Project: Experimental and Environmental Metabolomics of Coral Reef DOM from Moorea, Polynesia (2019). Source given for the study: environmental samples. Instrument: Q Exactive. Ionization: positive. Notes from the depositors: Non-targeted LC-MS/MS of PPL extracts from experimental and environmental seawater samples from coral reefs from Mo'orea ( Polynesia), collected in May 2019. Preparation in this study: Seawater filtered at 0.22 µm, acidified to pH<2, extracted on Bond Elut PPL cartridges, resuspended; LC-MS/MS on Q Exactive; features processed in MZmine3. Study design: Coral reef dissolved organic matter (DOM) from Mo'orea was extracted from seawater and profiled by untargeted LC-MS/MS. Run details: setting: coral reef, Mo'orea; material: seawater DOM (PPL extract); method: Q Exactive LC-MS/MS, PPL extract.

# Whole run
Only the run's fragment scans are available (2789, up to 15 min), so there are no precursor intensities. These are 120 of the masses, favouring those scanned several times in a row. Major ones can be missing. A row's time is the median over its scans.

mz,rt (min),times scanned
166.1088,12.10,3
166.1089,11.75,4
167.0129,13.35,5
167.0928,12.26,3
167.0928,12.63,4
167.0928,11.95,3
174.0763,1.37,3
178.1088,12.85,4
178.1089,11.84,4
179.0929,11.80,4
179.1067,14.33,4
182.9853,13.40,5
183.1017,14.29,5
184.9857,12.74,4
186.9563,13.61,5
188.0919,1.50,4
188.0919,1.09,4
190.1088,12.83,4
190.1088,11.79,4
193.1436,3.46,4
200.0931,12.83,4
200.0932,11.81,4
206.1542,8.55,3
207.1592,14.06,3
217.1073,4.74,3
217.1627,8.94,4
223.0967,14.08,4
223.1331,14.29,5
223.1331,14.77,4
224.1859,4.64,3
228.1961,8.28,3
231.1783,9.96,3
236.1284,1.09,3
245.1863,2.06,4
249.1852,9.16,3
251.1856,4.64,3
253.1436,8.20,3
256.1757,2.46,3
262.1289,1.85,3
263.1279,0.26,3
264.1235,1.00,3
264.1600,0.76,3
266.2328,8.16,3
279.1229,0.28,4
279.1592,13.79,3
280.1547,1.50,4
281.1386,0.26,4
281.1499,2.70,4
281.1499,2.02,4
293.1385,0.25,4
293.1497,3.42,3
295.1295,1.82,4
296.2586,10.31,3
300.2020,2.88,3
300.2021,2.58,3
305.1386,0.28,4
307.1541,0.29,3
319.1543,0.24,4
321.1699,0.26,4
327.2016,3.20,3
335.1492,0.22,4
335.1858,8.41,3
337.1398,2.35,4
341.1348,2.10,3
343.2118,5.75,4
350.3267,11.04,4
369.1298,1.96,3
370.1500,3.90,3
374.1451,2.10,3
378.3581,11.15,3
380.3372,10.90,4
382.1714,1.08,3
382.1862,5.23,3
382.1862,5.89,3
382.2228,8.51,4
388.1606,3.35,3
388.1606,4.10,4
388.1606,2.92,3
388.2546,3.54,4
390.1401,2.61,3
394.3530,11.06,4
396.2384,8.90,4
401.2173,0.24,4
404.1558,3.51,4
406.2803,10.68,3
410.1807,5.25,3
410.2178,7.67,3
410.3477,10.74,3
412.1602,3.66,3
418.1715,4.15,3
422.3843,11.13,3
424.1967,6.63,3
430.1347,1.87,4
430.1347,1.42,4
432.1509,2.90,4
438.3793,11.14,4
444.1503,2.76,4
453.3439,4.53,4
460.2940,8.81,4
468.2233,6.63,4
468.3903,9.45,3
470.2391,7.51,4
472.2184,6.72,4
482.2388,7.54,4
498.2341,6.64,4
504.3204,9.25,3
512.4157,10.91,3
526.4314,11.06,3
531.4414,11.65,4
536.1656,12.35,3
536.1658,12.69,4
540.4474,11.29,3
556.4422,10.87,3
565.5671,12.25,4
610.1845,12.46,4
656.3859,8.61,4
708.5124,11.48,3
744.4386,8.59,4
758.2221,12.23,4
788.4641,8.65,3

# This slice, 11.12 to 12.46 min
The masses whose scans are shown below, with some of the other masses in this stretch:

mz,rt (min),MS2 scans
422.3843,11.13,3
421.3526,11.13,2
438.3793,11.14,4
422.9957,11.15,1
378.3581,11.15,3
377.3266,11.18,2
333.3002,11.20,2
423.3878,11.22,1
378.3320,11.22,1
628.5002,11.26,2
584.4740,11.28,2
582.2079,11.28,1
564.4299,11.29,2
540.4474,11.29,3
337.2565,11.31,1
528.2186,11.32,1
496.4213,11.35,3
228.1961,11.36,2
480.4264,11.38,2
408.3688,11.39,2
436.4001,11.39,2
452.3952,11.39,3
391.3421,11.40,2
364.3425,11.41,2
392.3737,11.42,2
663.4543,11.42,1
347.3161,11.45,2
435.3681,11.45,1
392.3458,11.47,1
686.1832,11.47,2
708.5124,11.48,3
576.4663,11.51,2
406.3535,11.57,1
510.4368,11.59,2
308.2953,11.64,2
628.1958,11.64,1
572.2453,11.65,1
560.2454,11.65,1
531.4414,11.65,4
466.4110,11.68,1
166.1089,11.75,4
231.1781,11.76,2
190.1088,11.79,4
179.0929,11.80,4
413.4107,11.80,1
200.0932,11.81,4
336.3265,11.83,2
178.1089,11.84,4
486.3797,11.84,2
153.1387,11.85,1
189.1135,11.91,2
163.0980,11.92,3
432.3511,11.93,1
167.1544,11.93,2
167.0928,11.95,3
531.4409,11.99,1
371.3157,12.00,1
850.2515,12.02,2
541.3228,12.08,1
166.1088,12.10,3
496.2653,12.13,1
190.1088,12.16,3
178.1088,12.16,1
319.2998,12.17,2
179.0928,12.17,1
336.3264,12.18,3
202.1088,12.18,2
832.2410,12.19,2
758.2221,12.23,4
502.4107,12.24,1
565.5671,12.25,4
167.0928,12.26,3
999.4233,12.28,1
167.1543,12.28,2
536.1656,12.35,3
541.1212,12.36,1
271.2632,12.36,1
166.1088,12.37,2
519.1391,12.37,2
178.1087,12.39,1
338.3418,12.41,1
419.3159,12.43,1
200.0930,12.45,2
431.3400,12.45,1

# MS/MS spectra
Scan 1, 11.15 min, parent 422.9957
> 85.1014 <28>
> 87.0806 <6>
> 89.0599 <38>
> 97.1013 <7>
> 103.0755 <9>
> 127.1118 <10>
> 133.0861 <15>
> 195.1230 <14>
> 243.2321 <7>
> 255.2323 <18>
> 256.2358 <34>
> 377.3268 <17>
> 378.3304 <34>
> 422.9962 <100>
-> Small ions: 133.0861 C6H13O3+, 127.1118 C8H15O+, 103.0755 C5H11O2+, 97.1013 C7H13+, 89.0599 C4H9O2+, 87.0806 C5H11O+, 85.1014 C6H13+. Often a marker: 133.0861 (polyethylene glycol unit), 89.0599 (polyethylene glycol unit); isomers are possible.

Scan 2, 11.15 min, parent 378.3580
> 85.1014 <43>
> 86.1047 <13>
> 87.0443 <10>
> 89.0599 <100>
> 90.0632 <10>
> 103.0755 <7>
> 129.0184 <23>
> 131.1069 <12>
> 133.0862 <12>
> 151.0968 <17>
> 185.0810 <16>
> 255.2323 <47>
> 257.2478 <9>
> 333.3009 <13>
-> Tentatively 2-[2-(2-pentadecoxyethoxy)ethoxy]ethanol, CCCCCCCCCCCCCCCOCCOCCOCCO or a related isomer (C21H44O4, [M+NH4]+). Estimated probability 0.51.
Candidates for C21H44O4 [M+NH4]+, with the chance of each:
2-[2-(2-pentadecoxyethoxy)ethoxy]ethanol, CCCCCCCCCCCCCCCOCCOCCOCCO 28%
not listed 72%
Assigned peaks:
333.3009: C19H41O4+ (loss of C2H7N)
151.0968: C6H15O4+
131.1069: C7H15O2+
103.0755: C5H11O2+
87.0443: C4H7O2+
85.1014: C6H13+

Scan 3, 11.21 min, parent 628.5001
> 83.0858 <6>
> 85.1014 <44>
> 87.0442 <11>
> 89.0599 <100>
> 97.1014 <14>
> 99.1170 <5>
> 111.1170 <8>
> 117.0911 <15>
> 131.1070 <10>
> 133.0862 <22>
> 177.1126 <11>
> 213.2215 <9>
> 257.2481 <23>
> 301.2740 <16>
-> Tentatively CCCCCCCCCCCCCCOCCOCCOCCOCCOCCOCCOCCOCCOCCO or a related isomer (C32H66O10, [M+NH4]+). Estimated probability 0.52.
Assigned peaks:
301.2740: C18H37O3+
257.2481: C16H33O2+
213.2215: C14H29O+
177.1126: C8H17O4+
133.0862: C6H13O3+
131.1070: C7H15O2+
117.0911: C6H13O2+
111.1170: C8H15+
99.1170: C7H15+
97.1014: C7H13+
89.0599: C4H9O2+
87.0442: C4H7O2+
85.1014: C6H13+
83.0858: C6H11+

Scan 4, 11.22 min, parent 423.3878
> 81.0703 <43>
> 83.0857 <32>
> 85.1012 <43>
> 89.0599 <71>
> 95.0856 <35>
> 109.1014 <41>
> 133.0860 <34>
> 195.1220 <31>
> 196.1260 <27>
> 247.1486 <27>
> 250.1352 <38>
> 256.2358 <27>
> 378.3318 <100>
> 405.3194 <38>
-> Tentative composition C23H52NO5+. The selected precursor is its M+1 isotope peak. Estimated probability 0.55.

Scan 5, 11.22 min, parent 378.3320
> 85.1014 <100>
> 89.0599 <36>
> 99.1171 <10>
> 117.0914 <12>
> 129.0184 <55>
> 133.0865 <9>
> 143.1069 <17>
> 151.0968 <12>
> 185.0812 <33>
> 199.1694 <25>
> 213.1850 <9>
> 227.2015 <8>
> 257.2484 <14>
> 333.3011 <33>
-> Small ions: 151.0968 C6H15O4+, 143.1069 C8H15O2+, 133.0865 C6H13O3+, 129.0184 C5H5O4+, 117.0914 C6H13O2+, 99.1171 C7H15+, 89.0599 C4H9O2+, 85.1014 C6H13+. Often a marker: 89.0599 (polyethylene glycol unit); isomers are possible.

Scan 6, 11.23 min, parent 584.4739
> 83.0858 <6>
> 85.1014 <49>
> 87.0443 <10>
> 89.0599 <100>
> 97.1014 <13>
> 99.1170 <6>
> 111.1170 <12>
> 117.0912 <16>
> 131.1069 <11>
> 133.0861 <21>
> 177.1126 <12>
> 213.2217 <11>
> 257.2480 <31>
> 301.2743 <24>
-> Tentatively CCCCCCCCOCCOCCOCCOCCOCCOCCOCCOCCOCCCCCC or a related isomer (C30H62O9, [M+NH4]+). Estimated probability 0.52. Likely class: Organooxygen compounds.
Assigned peaks:
301.2743: C18H37O3+
257.2480: C16H33O2+
213.2217: C14H29O+
177.1126: C8H17O4+
133.0861: C6H13O3+
131.1069: C7H15O2+
117.0912: C6H13O2+
111.1170: C8H15+
99.1170: C7H15+
97.1014: C7H13+
89.0599: C4H9O2+
87.0443: C4H7O2+
85.1014: C6H13+
83.0858: C6H11+

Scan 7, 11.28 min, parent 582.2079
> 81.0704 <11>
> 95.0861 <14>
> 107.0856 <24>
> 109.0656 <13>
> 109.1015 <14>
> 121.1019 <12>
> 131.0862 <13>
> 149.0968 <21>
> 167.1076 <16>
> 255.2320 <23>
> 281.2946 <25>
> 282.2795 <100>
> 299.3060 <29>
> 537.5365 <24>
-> Likely siloxane background ion. This scan alone may not settle the call. Estimated probability 0.93.

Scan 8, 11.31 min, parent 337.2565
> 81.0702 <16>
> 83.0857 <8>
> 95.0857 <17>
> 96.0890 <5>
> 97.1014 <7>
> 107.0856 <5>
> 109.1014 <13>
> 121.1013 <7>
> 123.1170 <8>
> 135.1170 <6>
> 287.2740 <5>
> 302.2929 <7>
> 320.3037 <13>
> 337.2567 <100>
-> Small ions: 135.1170 C10H15+, 123.1170 C9H15+, 121.1013 C9H13+, 109.1014 C8H13+, 107.0856 C8H11+, 97.1014 C7H13+, 95.0857 C7H11+, 83.0857 C6H11+, 81.0702 C6H9+.

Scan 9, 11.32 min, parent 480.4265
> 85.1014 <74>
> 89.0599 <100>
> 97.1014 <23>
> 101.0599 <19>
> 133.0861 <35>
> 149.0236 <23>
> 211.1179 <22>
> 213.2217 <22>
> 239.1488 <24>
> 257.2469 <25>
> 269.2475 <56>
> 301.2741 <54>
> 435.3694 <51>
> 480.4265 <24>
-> Tentatively CCCCCCCCOCCOCCOCCOCCOCCOCCCCCCCC or a related isomer (C26H54O6, [M+NH4]+). Estimated probability 0.50.
Assigned peaks:
480.4265: precursor
435.3694: C24H51O6+ (loss of C2H7N)
257.2469: C16H33O2+
239.1488: C10H23O6+
213.2217: C14H29O+
211.1179: C8H19O6+
101.0599: C5H9O2+
97.1014: C7H13+
85.1014: C6H13+

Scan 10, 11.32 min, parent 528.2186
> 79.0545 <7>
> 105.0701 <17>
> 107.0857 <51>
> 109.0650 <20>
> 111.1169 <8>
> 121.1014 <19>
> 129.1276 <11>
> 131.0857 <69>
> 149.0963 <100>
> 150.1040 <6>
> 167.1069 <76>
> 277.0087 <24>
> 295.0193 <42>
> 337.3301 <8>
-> Small ions: 167.1069 C10H15O2+, 149.0963 C10H13O+, 131.0857 C10H11+, 129.1276 C8H17O+, 121.1014 C9H13+, 111.1169 C8H15+, 109.0650 C7H9O+, 107.0857 C8H11+, 105.0701 C8H9+, 79.0545 C6H7+. Candidate ion formulas, none certain: C23H34N3O11+, score 0.11.

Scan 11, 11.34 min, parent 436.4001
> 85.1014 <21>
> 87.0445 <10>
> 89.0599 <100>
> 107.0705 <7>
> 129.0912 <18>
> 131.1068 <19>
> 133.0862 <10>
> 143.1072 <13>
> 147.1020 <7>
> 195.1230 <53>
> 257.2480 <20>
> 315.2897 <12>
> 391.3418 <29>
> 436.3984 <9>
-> Likely formula C24H50O5 ([M+NH4]+, ion C24H54NO5+). Estimated probability 0.75.
Candidates for C24H50O5 [M+NH4]+, with the chance of each:
2-[2-[2-(2-hexadecoxyethoxy)ethoxy]ethoxy]ethanol, CCCCCCCCCCCCCCCCOCCOCCOCCOCCO 33%
not listed 67%
Assigned peaks:
436.3984: precursor
391.3418: C22H47O5+ (loss of C2H7N)
195.1230: C8H19O5+
147.1020: C7H15O3+
143.1072: C8H15O2+
131.1068: C7H15O2+
129.0912: C7H13O2+
107.0705: C4H11O3+
87.0445: C4H7O2+
85.1014: C6H13+

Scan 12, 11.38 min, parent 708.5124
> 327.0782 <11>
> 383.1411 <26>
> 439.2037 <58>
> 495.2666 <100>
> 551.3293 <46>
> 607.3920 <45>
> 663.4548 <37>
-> Precursor loses C2H7N to 663.4548. Candidate ion formulas, none certain: C44H71NO4P+, score 0.17.

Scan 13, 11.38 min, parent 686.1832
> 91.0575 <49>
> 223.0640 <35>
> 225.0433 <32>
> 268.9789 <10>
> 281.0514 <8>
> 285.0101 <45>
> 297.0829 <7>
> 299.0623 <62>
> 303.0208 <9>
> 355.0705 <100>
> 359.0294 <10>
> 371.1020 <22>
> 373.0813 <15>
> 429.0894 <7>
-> Likely siloxane background ion. Estimated probability 0.95.

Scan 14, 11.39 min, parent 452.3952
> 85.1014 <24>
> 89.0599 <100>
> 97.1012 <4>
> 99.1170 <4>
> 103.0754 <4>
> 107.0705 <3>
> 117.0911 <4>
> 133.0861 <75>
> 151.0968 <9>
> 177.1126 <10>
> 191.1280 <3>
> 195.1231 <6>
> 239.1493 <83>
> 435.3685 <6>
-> Likely CCCCCCCCCCCCCCOCCOCCOCCOCCOCCO or a close isomer (C24H50O6, [M+NH4]+). Estimated probability 0.73.
Assigned peaks:
435.3685: C24H51O6+ (loss of NH3)
239.1493: C10H23O6+
195.1231: C8H19O5+
151.0968: C6H15O4+
117.0911: C6H13O2+
103.0754: C5H11O2+
99.1170: C7H15+
85.1014: C6H13+

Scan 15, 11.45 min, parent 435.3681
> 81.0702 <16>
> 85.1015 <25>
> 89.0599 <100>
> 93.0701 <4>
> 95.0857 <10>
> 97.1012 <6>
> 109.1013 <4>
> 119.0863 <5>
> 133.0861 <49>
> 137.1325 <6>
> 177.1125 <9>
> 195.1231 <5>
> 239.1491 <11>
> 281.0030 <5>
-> Appears at about the same time as scan 14, and the two masses fit one molecule, C24H50O6, as [M+NH4]+ there and [M+H]+ here. Tentatively CCCCCCCCCCCCCCOCCOCCOCCOCCOCCO or a related isomer (C24H50O6, [M+H]+). Estimated probability 0.55. Likely class: Organooxygen compounds.
Assigned peaks:
239.1491: C10H23O6+
195.1231: C8H19O5+
137.1325: C10H17+
119.0863: C9H11+
109.1013: C8H13+
97.1012: C7H13+
95.0857: C7H11+
85.1015: C6H13+
81.0702: C6H9+

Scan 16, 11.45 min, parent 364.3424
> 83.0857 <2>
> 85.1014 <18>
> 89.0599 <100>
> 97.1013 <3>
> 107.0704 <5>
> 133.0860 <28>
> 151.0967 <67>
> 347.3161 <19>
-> Tentatively 2-[2-(2-tetradecoxyethoxy)ethoxy]ethanol, CCCCCCCCCCCCCCOCCOCCOCCO or a related isomer (C20H42O4, [M+NH4]+). Estimated probability 0.61. Likely class: Organooxygen compounds.
Assigned peaks:
347.3161: C20H43O4+ (loss of NH3)
151.0967: C6H15O4+
107.0704: C4H11O3+
85.1014: C6H13+

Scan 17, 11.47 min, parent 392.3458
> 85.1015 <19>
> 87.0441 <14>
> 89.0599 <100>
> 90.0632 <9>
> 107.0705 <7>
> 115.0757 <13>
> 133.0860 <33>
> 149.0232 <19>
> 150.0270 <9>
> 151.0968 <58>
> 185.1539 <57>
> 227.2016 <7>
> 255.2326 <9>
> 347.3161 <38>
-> Likely formula C22H46O5 ([M+H]+, ion C22H47O5+). The selected precursor is its M+1 isotope peak. Estimated probability 0.71.

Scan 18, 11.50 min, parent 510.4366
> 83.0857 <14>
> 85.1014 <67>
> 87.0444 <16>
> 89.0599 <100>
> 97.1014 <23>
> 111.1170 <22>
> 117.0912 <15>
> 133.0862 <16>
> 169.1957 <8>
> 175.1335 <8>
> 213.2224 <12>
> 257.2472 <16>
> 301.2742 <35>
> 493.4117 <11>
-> Tentatively CCCCCCCCCCCCCCCOCCOCCOCCOCCOCCOCCO or a related isomer (C27H56O7, [M+NH4]+). Estimated probability 0.52.
Assigned peaks:
493.4117: C27H57O7+ (loss of NH3)
257.2472: C16H33O2+
213.2224: C14H29O+
175.1335: C9H19O3+
169.1957: C12H25+
117.0912: C6H13O2+
111.1170: C8H15+
97.1014: C7H13+
87.0444: C4H7O2+
85.1014: C6H13+
83.0857: C6H11+

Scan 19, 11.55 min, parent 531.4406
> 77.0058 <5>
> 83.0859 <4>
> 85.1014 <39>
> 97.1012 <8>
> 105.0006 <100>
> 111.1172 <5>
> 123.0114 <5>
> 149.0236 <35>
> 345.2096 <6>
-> Small ions: 111.1172 C8H15+, 97.1012 C7H13+, 85.1014 C6H13+.

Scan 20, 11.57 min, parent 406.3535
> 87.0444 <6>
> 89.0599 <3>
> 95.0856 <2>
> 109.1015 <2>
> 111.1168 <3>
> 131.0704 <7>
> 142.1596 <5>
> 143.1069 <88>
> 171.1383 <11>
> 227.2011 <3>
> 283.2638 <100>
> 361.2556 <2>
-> Composition C22H48NO5+; not identified further. This scan alone may not settle the call. Much of the strong signal is not assigned to this ion.

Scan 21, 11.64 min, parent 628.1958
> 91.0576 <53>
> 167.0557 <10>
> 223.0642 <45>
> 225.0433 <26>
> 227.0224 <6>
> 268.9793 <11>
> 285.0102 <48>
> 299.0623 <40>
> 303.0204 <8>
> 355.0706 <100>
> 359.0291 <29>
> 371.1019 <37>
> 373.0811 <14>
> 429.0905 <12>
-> Likely siloxane background ion. Estimated probability 0.95.

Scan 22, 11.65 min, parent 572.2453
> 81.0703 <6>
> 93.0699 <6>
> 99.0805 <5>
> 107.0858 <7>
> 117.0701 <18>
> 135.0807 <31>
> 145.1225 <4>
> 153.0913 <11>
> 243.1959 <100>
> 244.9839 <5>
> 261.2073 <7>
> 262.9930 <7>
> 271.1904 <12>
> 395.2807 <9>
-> Small ions: 153.0913 C9H13O2+, 135.0807 C9H11O+, 117.0701 C9H9+, 107.0858 C8H11+, 93.0699 C7H9+, 81.0703 C6H9+.

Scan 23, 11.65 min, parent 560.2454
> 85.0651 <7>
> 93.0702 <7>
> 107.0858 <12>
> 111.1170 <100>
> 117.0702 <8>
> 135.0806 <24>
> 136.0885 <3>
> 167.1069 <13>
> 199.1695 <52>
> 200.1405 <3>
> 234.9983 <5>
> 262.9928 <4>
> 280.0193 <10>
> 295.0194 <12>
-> Small ions: 167.1069 C10H15O2+, 135.0806 C9H11O+, 117.0702 C9H9+, 111.1170 C8H15+, 107.0858 C8H11+, 93.0702 C7H9+, 85.0651 C5H9O+. Candidate ion formulas, none certain: C24H38N3O12+, score 0.41.

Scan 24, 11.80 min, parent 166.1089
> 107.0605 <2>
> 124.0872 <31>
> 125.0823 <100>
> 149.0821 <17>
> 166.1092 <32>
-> Composition C7H12N5+; not identified further. Estimated probability 1.00.
Assigned peaks:
166.1092: precursor
149.0821: C7H9N4+ (loss of NH3)
125.0823: C5H9N4+ (loss of C2H3N)
124.0872: C6H10N3+ (loss of CH2N2)

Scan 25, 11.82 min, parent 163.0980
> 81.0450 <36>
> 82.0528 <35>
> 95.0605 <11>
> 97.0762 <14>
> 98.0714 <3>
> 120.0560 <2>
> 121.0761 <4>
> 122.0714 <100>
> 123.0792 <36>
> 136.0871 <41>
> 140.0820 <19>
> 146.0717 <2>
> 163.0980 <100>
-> Composition C8H11N4+; not identified further. Estimated probability 1.00.
Assigned peaks:
163.0980: precursor
136.0871: C7H10N3+ (loss of HCN)
123.0792: C6H9N3+•
122.0714: C6H8N3+ (loss of C2H3N)
97.0762: C5H9N2+ (loss of C3H2N2)
95.0605: C5H7N2+ (loss of C3H4N2)
81.0450: C4H5N2+ (loss of C4H6N2)

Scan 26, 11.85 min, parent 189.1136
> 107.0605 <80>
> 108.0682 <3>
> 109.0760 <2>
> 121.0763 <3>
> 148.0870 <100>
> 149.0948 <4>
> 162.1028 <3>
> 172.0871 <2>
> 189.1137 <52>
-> Composition C10H13N4+; not identified further. Estimated probability 0.99.
Assigned peaks:
189.1137: precursor
148.0870: C8H10N3+ (loss of C2H3N)
107.0605: C6H7N2+ (loss of C4H6N2)

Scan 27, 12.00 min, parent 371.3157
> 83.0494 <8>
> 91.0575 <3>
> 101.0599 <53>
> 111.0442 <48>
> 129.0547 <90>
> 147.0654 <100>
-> [M+H]+, C22H42O4, CCCCC(CC)COC(=O)CCCCC(=O)OCC(CC)CCCC, Di(2-ethylhexyl) adipate [level 2].
Assigned peaks:
147.0654: C6H11O4+
129.0547: C6H9O3+
111.0442: C6H7O2+
101.0599: C5H9O2+

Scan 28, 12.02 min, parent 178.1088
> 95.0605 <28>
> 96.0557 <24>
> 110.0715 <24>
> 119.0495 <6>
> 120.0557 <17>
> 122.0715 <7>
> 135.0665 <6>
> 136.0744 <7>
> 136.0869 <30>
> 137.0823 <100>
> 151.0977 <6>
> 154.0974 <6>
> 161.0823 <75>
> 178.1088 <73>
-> Composition C8H12N5+; not identified further. Estimated probability 1.00.
Assigned peaks:
178.1088: precursor
161.0823: C8H9N4+ (loss of NH3)
151.0977: C7H11N4+ (loss of HCN)
137.0823: C6H9N4+ (loss of C2H3N)
136.0869: C7H10N3+ (loss of CH2N2)
135.0665: C6H7N4+ (loss of C2H5N)
122.0715: C6H8N3+ (loss of C2H4N2)
120.0557: C6H6N3+ (loss of C2H6N2)
110.0715: C5H8N3+ (loss of C3H4N2)
96.0557: C4H6N3+ (loss of C4H6N2)
95.0605: C5H7N2+ (loss of C3H5N3)

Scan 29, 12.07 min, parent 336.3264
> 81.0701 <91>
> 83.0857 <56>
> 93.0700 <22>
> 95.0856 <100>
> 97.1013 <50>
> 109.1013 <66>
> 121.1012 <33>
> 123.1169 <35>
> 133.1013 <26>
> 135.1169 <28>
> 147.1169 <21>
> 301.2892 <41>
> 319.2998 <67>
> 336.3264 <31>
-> Composition C22H42NO+; not identified further. Estimated probability 0.99.
Assigned peaks:
336.3264: precursor
319.2998: C22H39O+ (loss of NH3)
301.2892: C22H37+ (loss of H2O + NH3)
147.1169: C11H15+
135.1169: C10H15+
133.1013: C10H13+
123.1169: C9H15+
121.1012: C9H13+
109.1013: C8H13+
97.1013: C7H13+
95.0856: C7H11+
93.0700: C7H9+
83.0857: C6H11+
81.0701: C6H9+

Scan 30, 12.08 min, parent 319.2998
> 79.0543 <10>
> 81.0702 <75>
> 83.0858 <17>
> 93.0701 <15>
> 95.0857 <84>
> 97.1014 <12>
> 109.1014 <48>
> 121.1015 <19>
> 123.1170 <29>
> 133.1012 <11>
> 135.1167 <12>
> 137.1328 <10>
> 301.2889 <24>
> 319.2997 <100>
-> Composition C22H39O+; not identified further. Estimated probability 1.00. Likely class: Fatty Acyls.
Assigned peaks:
319.2997: precursor
301.2889: C22H37+ (loss of H2O)
137.1328: C10H17+
135.1167: C10H15+
133.1012: C10H13+
123.1170: C9H15+
121.1015: C9H13+
109.1014: C8H13+
97.1014: C7H13+
95.0857: C7H11+
93.0701: C7H9+
83.0858: C6H11+
81.0702: C6H9+
79.0543: C6H7+

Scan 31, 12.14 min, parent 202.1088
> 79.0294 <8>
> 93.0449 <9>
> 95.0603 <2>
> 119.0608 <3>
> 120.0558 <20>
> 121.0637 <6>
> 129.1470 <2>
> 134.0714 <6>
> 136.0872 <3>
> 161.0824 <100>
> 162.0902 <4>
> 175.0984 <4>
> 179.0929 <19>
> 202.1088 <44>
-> Composition C10H12N5+; not identified further. Estimated probability 0.99.
Assigned peaks:
202.1088: precursor
161.0824: C8H9N4+ (loss of C2H3N)
134.0714: C7H8N3+ (loss of C3H4N2)
120.0558: C6H6N3+ (loss of C4H6N2)
93.0449: C5H5N2+
79.0294: C4H3N2+

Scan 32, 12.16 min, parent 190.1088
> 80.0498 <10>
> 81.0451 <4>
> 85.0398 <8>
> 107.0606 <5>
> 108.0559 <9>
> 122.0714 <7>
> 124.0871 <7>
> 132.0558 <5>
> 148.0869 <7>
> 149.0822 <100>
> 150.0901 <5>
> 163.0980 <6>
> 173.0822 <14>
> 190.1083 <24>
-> Composition C9H12N5+; not identified further. Estimated probability 0.99.
Assigned peaks:
190.1083: precursor
173.0822: C9H9N4+ (loss of NH3)
163.0980: C8H11N4+ (loss of HCN)
149.0822: C7H9N4+ (loss of C2H3N)
148.0869: C8H10N3+ (loss of CH2N2)
132.0558: C7H6N3+ (loss of C2H6N2)
124.0871: C6H10N3+ (loss of C3H2N2)
122.0714: C6H8N3+ (loss of C3H4N2)
108.0559: C5H6N3+ (loss of C4H6N2)
107.0606: C6H7N2+ (loss of C3H5N3)
80.0498: C5H6N+

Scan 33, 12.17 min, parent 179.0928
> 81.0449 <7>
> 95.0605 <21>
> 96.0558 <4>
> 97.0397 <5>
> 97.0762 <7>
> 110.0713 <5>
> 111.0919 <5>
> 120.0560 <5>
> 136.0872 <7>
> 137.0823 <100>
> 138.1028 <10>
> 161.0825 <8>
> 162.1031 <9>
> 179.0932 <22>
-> Composition C8H11N4O+; not identified further. Estimated probability 0.96.
Assigned peaks:
179.0932: precursor
161.0825: C8H9N4+ (loss of H2O)
137.0823: C6H9N4+ (loss of C2H2O)
136.0872: C7H10N3+ (loss of HNCO)
120.0560: C6H6N3+ (loss of C2H5NO)
111.0919: C6H11N2+ (loss of C2N2O)
110.0713: C5H8N3+ (loss of C3H3NO)
97.0762: C5H9N2+ (loss of C3H2N2O)
97.0397: C4H5N2O+ (loss of C4H6N2)
96.0558: C4H6N3+ (loss of C4H5NO)
95.0605: C5H7N2+ (loss of C3H4N2O)
81.0449: C4H5N2+ (loss of C4H6N2O)

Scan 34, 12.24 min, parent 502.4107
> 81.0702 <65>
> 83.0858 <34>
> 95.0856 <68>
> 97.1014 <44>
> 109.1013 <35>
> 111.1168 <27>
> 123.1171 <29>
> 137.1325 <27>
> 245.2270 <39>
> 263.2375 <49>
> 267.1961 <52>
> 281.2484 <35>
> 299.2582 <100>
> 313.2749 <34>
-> Composition C28H56NO6+; not identified further. Estimated probability 0.94.
Assigned peaks:
313.2749: C19H37O3+
299.2582: C18H35O3+
281.2484: C18H33O2+
267.1961: C16H27O3+
263.2375: C18H31O+
245.2270: C18H29+
137.1325: C10H17+
123.1171: C9H15+
111.1168: C8H15+
109.1013: C8H13+
97.1014: C7H13+
95.0856: C7H11+
83.0858: C6H11+
81.0702: C6H9+

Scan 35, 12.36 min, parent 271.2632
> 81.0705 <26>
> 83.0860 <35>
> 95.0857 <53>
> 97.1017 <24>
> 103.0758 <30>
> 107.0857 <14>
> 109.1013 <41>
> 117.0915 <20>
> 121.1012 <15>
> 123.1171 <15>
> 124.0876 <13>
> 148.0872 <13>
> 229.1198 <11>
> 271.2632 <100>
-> Likely formula C17H34O2 ([M+H]+, ion C17H35O2+). Estimated probability 0.94.
Assigned peaks:
271.2632: precursor
123.1171: C9H15+
121.1012: C9H13+
117.0915: C6H13O2+
109.1013: C8H13+
107.0857: C8H11+
103.0758: C5H11O2+
97.1017: C7H13+
95.0857: C7H11+
83.0860: C6H11+
81.0705: C6H9+

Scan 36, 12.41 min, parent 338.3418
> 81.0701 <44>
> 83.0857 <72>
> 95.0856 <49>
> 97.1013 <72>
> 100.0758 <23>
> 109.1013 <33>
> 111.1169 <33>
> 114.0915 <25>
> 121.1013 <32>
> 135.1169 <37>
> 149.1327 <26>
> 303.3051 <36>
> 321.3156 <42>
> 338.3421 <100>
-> Composition C22H44NO+; not identified further. May be an in-source fragment. Estimated probability 1.00.
Assigned peaks:
338.3421: precursor
321.3156: C22H41O+ (loss of NH3)
303.3051: C22H39+ (loss of H2O + NH3)
149.1327: C11H17+
135.1169: C10H15+
121.1013: C9H13+
114.0915: C6H12NO+
111.1169: C8H15+
109.1013: C8H13+
100.0758: C5H10NO+
97.1013: C7H13+
95.0856: C7H11+
83.0857: C6H11+
81.0701: C6H9+

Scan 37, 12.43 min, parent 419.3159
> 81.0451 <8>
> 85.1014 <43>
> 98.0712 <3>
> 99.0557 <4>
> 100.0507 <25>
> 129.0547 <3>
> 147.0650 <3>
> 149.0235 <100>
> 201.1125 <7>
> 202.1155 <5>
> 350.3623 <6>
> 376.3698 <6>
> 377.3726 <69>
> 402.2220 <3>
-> Likely formula C26H42O4 ([M+H]+, ion C26H43O4+). Estimated probability 0.99.
Candidates for C26H42O4 [M+H]+, with the chance of each:
Diisononyl phthalate, CC(C)CCCCCCOC(=O)c1ccccc1C(=O)OCCCCCCC(C)C 25%
Bis(3,5,5-trimethylhexyl) phthalate, CC(CCOC(=O)c1ccccc1C(=O)OCCC(C)CC(C)(C)C)CC(C)(C)C 8%
Dinonyl phthalate, CCCCCCCCCOC(=O)c1ccccc1C(=O)OCCCCCCCCC 6%
bis(4,5-dimethylheptyl) benzene-1,2-dicarboxylate, CCC(C)C(C)CCCOC(=O)c1ccccc1C(=O)OCCCC(C)C(C)CC 4%
Octyl decyl phthalate, CCCCCCCCCCOC(=O)c1ccccc1C(=O)OCCCCCCCC 4%
not listed 53%
Assigned peaks:
201.1125: C10H17O4+
149.0235: C8H5O3+
85.1014: C6H13+

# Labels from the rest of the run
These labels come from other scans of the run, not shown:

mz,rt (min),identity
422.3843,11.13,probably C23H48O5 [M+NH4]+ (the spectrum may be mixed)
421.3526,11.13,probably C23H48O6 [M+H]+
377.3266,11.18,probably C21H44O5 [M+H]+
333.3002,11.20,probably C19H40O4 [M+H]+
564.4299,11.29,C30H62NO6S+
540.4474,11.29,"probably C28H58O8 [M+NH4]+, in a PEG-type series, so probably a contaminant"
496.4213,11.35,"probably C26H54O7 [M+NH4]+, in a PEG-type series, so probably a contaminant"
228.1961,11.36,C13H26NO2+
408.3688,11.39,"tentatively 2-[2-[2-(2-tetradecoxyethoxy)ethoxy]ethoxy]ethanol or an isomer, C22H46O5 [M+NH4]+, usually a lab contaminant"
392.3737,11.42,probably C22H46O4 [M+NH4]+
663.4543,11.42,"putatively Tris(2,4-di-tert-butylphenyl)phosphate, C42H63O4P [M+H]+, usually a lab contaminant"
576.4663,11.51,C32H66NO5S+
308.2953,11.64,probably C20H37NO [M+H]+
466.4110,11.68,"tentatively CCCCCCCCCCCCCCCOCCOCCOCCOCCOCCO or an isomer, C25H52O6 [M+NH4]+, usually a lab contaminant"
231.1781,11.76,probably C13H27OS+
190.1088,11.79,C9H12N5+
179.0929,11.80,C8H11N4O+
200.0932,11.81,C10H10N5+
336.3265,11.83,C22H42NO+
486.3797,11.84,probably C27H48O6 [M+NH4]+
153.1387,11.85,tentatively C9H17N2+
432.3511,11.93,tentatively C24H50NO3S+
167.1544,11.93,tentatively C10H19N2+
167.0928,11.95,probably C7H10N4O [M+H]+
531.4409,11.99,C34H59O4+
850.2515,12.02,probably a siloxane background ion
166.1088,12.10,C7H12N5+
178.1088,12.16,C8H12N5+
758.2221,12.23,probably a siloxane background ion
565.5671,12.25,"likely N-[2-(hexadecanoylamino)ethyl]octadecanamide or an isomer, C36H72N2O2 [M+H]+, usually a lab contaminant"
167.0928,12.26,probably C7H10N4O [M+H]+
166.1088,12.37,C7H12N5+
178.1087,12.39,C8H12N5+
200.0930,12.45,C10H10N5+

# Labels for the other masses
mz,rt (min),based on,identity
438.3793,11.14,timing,probably [M+NH4]+ of the molecule that gives 421.3526 (C23H48O6)
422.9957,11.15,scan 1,unknown
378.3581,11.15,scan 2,"tentatively 2-[2-(2-pentadecoxyethoxy)ethoxy]ethanol or an isomer, C21H44O4 [M+NH4]+, usually a lab contaminant"
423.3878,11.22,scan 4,perhaps an isotope peak of C23H52NO5+
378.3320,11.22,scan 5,unknown
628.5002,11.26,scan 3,"tentatively CCCCCCCCCCCCCCOCCOCCOCCOCCOCCOCCOCCOCCOCCO or an isomer, C32H66O10 [M+NH4]+, usually a lab contaminant"
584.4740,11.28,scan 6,"tentatively CCCCCCCCOCCOCCOCCOCCOCCOCCOCCOCCOCCCCCC or an isomer, C30H62O9 [M+NH4]+, usually a lab contaminant"
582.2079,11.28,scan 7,probably a siloxane background ion
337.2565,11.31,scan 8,unknown
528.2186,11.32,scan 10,unknown
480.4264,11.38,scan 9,"tentatively CCCCCCCCOCCOCCOCCOCCOCCOCCCCCCCC or an isomer, C26H54O6 [M+NH4]+, usually a lab contaminant"
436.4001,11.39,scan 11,probably C24H50O5 [M+NH4]+
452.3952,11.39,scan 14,"likely CCCCCCCCCCCCCCOCCOCCOCCOCCOCCO or an isomer, C24H50O6 [M+NH4]+, usually a lab contaminant"
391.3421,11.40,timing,"probably [M+H]+ of the molecule that gives 408.3688 (C22H46O5), usually a lab contaminant"
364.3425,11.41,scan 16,"tentatively 2-[2-(2-tetradecoxyethoxy)ethoxy]ethanol or an isomer, C20H42O4 [M+NH4]+, usually a lab contaminant"
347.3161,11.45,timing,"probably [M+H]+ of the molecule that gives 364.3425 (tentatively 2-[2-(2-tetradecoxyethoxy)ethoxy]ethanol or an isomer), usually a lab contaminant"
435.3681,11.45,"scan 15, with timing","probably [M+H]+ of the molecule that gives 452.3952 (likely CCCCCCCCCCCCCCOCCOCCOCCOCCOCCO or an isomer), usually a lab contaminant"
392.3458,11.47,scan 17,perhaps an isotope peak of C22H47O5+
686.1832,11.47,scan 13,probably a siloxane background ion
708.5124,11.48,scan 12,unknown
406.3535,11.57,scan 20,probably C22H48NO5+ (the spectrum may be mixed)
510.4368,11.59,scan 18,"tentatively CCCCCCCCCCCCCCCOCCOCCOCCOCCOCCOCCO or an isomer, C27H56O7 [M+NH4]+, usually a lab contaminant"
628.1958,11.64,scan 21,probably a siloxane background ion
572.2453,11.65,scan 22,unknown
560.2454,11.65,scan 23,unknown
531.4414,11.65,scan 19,unknown
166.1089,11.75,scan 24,C7H12N5+
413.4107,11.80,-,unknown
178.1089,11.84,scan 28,C8H12N5+
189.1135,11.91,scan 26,C10H13N4+
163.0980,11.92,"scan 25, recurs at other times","C8H11N4+ (perhaps background, or a peak's tail)"
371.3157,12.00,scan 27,"putatively Di(2-ethylhexyl) adipate, C22H42O4 [M+H]+, usually a lab contaminant"
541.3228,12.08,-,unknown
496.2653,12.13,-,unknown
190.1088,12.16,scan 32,C9H12N5+
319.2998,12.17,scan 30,C22H39O+
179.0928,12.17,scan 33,C8H11N4O+
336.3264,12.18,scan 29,C22H42NO+
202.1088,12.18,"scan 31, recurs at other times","C10H12N5+ (perhaps background, or a peak's tail)"
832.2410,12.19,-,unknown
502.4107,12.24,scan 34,C28H56NO6+
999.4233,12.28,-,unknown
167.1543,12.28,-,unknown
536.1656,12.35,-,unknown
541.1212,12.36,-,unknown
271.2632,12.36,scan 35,probably C17H34O2 [M+H]+
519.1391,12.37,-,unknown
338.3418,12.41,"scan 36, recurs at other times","C22H44NO+ (perhaps background, or a peak's tail)"
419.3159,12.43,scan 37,probably C26H42O4 [M+H]+
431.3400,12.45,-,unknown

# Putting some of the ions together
- At 11.13 min, 2 masses probably come from one molecule, C23H48O6: 421.3526 [M+H]+ and 438.3793 [M+NH4]+.
- At 11.39 min, 2 masses probably come from one molecule, tentatively 2-[2-[2-(2-tetradecoxyethoxy)ethoxy]ethoxy]ethanol or an isomer (C22H46O5), usually a lab contaminant: 408.3688 [M+NH4]+ and 391.3421 [M+H]+.
- At 11.39 min, 2 masses probably come from one molecule, likely CCCCCCCCCCCCCCOCCOCCOCCOCCOCCO or an isomer (C24H50O6), usually a lab contaminant: 452.3952 [M+NH4]+ and 435.3681 [M+H]+.
- At 11.41 min, 2 masses probably come from one molecule, tentatively 2-[2-(2-tetradecoxyethoxy)ethoxy]ethanol or an isomer (C20H42O4), usually a lab contaminant: 364.3425 [M+NH4]+ and 347.3161 [M+H]+.